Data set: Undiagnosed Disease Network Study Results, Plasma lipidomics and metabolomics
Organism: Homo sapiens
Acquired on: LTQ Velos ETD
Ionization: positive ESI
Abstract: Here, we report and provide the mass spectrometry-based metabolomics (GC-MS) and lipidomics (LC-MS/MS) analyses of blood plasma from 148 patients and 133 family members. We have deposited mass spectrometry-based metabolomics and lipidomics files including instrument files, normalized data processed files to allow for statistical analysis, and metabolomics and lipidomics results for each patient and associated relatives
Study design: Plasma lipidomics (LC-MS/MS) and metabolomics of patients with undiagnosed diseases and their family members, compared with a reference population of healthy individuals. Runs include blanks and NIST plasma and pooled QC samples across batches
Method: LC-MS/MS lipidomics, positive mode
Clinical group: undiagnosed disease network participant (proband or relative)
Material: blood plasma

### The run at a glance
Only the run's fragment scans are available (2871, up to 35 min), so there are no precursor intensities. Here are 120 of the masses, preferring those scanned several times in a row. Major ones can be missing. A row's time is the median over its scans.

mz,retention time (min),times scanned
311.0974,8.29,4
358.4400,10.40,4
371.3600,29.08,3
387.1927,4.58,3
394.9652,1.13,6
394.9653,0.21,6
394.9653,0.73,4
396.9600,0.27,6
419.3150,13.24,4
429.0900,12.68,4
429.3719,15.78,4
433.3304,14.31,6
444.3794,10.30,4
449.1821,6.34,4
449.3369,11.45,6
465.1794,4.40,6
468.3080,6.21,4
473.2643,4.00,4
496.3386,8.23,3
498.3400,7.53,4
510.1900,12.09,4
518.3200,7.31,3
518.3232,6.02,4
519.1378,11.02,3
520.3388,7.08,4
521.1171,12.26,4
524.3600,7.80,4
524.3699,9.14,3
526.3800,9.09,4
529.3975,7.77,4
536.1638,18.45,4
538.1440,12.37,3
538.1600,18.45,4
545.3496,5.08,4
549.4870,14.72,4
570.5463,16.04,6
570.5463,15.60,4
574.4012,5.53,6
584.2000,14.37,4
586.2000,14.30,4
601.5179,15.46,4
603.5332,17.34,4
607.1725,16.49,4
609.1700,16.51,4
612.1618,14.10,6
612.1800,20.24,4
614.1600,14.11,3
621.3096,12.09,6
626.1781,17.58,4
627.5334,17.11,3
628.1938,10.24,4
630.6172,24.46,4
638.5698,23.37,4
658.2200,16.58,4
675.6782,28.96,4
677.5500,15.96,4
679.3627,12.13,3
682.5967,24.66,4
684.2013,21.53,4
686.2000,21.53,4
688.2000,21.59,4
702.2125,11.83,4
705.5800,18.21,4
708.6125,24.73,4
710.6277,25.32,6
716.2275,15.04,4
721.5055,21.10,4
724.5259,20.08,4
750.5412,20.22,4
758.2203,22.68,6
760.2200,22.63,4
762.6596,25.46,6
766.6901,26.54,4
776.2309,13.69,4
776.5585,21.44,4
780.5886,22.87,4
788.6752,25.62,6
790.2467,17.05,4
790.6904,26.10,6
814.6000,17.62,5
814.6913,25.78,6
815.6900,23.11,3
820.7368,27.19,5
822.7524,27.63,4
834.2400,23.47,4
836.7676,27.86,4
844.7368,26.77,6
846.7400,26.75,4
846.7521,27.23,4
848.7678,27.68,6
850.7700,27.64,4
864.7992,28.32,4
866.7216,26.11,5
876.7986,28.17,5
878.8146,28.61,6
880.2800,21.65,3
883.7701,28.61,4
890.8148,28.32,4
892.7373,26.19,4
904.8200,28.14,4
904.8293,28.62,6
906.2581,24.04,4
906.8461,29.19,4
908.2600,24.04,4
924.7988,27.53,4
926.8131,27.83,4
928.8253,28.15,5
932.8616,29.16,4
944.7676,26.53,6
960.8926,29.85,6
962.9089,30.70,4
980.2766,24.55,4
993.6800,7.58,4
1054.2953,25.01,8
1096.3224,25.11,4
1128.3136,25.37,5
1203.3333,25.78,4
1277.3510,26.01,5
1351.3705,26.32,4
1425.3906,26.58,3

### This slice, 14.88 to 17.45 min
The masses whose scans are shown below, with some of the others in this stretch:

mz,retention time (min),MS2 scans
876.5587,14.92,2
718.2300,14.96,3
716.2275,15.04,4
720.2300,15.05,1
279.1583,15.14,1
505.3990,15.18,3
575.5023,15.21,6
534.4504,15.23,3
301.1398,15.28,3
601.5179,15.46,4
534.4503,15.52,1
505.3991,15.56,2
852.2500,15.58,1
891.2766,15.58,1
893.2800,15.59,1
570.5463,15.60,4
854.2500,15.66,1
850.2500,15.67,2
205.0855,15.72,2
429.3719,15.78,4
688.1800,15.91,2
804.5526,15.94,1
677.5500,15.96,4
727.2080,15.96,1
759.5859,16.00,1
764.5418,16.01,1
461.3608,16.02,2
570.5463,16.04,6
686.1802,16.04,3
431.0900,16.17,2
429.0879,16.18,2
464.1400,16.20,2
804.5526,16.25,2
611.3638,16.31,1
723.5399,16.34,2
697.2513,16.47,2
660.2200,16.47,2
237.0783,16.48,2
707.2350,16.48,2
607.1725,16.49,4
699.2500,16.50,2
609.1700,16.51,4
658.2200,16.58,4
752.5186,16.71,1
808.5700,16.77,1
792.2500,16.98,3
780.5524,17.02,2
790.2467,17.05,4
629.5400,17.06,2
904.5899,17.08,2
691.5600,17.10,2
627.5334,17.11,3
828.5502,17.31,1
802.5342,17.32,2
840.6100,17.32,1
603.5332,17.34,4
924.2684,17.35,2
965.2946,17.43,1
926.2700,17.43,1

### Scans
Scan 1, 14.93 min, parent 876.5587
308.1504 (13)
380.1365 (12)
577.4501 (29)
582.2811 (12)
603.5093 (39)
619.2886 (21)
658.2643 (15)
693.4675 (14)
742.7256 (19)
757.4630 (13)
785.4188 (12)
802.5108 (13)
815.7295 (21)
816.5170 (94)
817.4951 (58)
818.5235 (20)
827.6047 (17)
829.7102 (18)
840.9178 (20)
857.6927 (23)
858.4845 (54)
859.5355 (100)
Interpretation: Neutral losses: NH3 to 859.5355. Tentative composition C45H83NO13P+. This scan alone may not settle the call.

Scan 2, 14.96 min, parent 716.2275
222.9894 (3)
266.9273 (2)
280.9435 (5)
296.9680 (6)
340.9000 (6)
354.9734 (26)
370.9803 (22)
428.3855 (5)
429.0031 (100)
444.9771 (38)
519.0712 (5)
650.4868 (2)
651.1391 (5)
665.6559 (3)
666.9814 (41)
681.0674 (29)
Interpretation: Reads as siloxane background ion. This scan alone may not settle the call.

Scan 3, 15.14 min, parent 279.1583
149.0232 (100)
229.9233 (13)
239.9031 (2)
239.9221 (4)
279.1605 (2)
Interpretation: Ion C16H23O4+, likely [M+H]+ of C16H22O4; structure open. Class: Benzene and substituted derivatives.

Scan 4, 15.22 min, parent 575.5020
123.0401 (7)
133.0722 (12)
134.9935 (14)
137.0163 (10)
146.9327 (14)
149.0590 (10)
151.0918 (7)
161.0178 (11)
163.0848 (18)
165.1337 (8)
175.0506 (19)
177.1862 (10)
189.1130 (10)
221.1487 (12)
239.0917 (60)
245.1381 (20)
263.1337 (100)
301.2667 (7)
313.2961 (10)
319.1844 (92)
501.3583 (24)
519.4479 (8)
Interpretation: The ion is C37H67O4+. This scan alone may not settle the call. Some main peaks are unassigned, so the spectrum may be mixed.

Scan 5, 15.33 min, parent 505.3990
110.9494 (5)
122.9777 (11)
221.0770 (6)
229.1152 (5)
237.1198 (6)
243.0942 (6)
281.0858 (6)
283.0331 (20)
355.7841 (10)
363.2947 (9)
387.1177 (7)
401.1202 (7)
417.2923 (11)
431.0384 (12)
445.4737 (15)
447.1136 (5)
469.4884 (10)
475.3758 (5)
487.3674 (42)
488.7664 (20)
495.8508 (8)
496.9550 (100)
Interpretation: Tentative composition C30H53N2O4+. This scan alone may not settle the call. Some main peaks are unassigned, so the spectrum may be mixed.

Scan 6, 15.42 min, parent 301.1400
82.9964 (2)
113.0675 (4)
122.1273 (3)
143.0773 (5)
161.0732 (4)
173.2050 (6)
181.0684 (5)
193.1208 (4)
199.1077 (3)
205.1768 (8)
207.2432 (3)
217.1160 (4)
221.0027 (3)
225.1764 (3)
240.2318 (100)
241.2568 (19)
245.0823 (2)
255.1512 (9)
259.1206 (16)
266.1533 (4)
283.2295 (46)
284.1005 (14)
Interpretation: Tentative composition C16H22NaO4+. This ion alone may not settle the call. Some main peaks are unassigned, so the spectrum may be mixed.

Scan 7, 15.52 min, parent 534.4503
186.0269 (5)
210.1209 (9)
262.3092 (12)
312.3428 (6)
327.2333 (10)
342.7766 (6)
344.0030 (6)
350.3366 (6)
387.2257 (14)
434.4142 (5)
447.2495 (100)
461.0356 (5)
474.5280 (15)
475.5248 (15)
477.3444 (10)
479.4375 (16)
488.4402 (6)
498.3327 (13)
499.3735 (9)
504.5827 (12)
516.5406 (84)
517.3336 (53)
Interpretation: Tentative composition C33H60NO4+. This scan alone may not settle the call. Some main peaks are unassigned, so the spectrum may be mixed.

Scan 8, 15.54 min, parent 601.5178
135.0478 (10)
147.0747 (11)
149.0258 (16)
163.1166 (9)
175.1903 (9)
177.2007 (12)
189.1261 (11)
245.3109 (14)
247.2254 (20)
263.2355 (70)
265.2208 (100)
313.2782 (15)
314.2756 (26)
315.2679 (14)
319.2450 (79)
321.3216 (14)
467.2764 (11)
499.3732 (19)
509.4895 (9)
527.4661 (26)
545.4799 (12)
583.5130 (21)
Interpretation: Tentative composition C39H69O4+.

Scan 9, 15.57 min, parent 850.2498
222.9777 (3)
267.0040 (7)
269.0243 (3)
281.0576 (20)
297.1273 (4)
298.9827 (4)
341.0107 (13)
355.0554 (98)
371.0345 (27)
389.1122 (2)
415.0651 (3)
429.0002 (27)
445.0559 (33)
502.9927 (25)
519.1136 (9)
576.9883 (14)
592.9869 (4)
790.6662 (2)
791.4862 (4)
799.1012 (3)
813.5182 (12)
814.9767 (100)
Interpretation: Reads as siloxane background ion. This scan alone may not settle the call.

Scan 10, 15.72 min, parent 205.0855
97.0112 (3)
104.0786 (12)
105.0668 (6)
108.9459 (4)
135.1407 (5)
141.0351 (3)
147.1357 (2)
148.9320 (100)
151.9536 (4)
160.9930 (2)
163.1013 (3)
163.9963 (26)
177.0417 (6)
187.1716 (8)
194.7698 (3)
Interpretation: Tentative composition C12H13O3+. This scan alone may not settle the call. Some main peaks are unassigned, so the spectrum may be mixed.

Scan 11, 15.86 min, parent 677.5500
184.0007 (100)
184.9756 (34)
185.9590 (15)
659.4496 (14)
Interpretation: Reads as inorganic or metal-containing ion. This scan alone may not settle the call.

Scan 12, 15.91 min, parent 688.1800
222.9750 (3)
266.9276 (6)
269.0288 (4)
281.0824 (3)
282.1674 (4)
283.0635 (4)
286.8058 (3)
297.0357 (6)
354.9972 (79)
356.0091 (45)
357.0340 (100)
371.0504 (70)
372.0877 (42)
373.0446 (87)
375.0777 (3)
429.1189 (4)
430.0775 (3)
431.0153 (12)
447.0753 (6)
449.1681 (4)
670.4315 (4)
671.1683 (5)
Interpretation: Reads as siloxane background ion. This scan alone may not settle the call.

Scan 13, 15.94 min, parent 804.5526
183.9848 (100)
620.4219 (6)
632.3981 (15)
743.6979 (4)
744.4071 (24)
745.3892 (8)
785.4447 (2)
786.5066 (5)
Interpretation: Tentative composition C46H79NO8P+. This ion alone may not settle the call. Some main peaks are unassigned, so the spectrum may be mixed.

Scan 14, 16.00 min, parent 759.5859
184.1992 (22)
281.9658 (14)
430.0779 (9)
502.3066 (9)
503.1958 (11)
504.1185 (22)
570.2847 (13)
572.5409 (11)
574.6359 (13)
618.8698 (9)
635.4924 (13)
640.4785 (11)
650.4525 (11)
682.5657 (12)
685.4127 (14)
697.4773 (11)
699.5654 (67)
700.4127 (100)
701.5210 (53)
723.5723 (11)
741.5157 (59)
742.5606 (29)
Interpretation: Neutral losses: NH3 to 742.5606, C2H4O2 to 699.5654. No confident formula. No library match.

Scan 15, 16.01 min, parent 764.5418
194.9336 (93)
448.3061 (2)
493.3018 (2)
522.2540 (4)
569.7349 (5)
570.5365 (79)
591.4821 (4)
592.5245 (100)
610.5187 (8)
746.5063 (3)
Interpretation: Tentative composition C40H79NO10P+. This scan alone may not settle the call.

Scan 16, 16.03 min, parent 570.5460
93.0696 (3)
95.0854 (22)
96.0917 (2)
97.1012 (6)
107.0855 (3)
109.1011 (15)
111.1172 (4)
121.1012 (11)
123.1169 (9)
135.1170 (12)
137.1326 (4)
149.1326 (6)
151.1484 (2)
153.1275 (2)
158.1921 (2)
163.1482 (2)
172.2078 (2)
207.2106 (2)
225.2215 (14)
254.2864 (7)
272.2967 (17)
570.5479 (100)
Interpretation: By mass alone: 135.1170 C10H15+, 123.1169 C9H15+, 121.1012 C9H13+, 109.1011 C8H13+, 95.0854 C7H11+. No confident formula. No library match.

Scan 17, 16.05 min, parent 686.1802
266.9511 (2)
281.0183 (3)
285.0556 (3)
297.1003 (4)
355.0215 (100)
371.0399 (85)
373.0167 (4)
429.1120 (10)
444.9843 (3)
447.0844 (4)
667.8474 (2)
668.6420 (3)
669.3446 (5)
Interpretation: Reads as siloxane background ion. This scan alone may not settle the call.

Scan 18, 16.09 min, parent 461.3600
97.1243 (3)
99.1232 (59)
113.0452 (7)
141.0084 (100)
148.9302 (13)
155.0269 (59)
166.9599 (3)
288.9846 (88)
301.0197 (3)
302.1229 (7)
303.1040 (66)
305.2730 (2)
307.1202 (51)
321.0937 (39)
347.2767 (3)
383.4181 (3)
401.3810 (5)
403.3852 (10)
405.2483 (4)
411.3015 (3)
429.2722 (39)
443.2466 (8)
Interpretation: Tentative composition C29H49O4+. This scan alone may not settle the call. Some main peaks are unassigned, so the spectrum may be mixed.

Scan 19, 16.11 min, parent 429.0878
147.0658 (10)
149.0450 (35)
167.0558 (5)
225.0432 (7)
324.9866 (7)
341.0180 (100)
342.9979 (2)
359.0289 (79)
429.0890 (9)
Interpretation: Reads as siloxane background ion.

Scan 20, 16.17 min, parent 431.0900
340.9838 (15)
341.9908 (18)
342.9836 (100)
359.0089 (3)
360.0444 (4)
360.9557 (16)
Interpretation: Reads as inorganic or metal-containing ion. This scan alone may not settle the call.

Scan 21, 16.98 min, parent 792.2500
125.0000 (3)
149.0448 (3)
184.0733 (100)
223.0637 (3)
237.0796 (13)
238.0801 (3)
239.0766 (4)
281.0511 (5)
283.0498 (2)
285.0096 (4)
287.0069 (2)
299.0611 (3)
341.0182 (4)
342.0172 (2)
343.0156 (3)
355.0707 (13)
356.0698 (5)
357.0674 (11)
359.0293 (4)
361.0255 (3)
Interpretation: Reads as siloxane background ion. This scan alone may not settle the call.

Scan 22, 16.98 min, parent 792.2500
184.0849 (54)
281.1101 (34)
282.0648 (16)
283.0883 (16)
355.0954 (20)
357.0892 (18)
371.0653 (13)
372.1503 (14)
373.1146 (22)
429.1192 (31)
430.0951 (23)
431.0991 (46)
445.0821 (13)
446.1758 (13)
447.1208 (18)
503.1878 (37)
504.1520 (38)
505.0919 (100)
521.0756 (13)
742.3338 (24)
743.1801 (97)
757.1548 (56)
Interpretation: Reads as siloxane background ion. This scan alone may not settle the call.

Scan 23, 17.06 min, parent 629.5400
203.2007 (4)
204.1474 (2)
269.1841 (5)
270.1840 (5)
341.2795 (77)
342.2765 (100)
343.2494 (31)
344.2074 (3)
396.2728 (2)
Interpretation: Tentative composition C41H71O4+. The selected precursor is its M+2 isotope peak.

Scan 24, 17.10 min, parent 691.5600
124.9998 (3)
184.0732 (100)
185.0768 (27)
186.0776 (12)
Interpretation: Reads as inorganic or metal-containing ion. This scan alone may not settle the call.

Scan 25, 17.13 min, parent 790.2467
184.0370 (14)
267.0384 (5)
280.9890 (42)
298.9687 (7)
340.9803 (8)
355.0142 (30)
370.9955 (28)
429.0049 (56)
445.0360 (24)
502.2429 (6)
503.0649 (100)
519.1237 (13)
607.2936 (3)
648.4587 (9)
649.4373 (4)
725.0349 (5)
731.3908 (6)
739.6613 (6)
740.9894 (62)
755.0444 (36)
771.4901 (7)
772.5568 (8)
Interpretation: Reads as siloxane background ion. This scan alone may not settle the call.

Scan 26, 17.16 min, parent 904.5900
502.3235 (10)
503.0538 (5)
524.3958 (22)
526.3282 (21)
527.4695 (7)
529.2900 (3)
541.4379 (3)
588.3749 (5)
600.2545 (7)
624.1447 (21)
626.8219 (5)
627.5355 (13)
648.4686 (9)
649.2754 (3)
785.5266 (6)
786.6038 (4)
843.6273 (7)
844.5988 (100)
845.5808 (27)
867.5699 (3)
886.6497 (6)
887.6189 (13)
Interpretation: Assigned product ions: 648.4686 C34H66NO10+, 627.5355 C41H71O4+, 526.3282 C28H49NO6P+, 524.3958 C30H54NO6+. Tentative composition C47H87NO13P+.

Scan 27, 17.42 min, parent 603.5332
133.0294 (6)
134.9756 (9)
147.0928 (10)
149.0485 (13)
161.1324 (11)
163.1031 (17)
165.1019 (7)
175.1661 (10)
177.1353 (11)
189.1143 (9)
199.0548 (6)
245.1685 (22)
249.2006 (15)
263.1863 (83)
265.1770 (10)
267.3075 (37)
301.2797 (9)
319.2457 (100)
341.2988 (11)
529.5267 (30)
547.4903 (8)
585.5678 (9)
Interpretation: Tentative composition C39H71O4+. This scan alone may not settle the call. Some main peaks are unassigned, so the spectrum may be mixed.

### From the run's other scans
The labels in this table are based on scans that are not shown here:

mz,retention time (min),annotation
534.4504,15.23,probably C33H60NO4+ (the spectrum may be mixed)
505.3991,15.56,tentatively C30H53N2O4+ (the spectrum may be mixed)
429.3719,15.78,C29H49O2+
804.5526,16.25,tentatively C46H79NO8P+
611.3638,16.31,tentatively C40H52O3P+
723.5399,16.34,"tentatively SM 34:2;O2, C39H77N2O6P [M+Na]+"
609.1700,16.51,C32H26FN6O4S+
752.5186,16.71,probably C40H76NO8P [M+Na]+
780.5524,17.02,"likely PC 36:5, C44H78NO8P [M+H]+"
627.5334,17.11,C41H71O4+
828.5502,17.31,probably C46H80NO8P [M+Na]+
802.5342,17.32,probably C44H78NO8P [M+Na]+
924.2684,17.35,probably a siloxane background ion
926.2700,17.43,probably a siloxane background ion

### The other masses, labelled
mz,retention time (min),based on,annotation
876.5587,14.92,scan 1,tentatively C45H83NO13P+
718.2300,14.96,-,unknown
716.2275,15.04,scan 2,probably a siloxane background ion
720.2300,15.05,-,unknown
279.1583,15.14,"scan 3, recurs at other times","probably C16H22O4 [M+H]+ (perhaps background, or a peak's tail)"
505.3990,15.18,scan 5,tentatively C30H53N2O4+ (the spectrum may be mixed)
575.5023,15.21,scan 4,probably C37H67O4+ (the spectrum may be mixed)
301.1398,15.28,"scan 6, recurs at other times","tentatively C16H22NaO4+ (the spectrum may be mixed) (perhaps background, or a peak's tail)"
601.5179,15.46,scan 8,tentatively C39H69O4+
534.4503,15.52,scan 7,tentatively C33H60NO4+ (the spectrum may be mixed)
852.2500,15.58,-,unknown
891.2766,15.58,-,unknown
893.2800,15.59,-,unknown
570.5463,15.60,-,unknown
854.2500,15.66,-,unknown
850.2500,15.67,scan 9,probably a siloxane background ion
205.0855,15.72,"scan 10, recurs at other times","tentatively C12H13O3+ (the spectrum may be mixed) (perhaps background, or a peak's tail)"
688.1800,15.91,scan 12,probably a siloxane background ion
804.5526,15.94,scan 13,tentatively C46H79NO8P+ (the spectrum may be mixed)
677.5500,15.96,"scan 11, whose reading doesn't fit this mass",unknown
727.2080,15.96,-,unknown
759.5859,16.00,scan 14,unknown
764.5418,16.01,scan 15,tentatively C40H79NO10P+
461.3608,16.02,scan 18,tentatively C29H49O4+ (the spectrum may be mixed)
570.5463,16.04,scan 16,unknown
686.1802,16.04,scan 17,probably a siloxane background ion
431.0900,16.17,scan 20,probably an inorganic or metal-containing ion
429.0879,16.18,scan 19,probably a siloxane background ion
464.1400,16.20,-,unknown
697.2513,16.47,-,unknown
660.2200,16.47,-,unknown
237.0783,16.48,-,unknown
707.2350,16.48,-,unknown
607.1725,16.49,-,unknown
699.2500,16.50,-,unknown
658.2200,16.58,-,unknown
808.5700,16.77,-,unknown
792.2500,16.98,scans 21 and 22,probably a siloxane background ion
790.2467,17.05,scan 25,probably a siloxane background ion
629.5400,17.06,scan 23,perhaps an isotope peak of C41H71O4+
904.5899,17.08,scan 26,tentatively C47H87NO13P+
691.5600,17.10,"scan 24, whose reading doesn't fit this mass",unknown
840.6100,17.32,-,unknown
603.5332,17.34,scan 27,tentatively C39H71O4+ (the spectrum may be mixed)
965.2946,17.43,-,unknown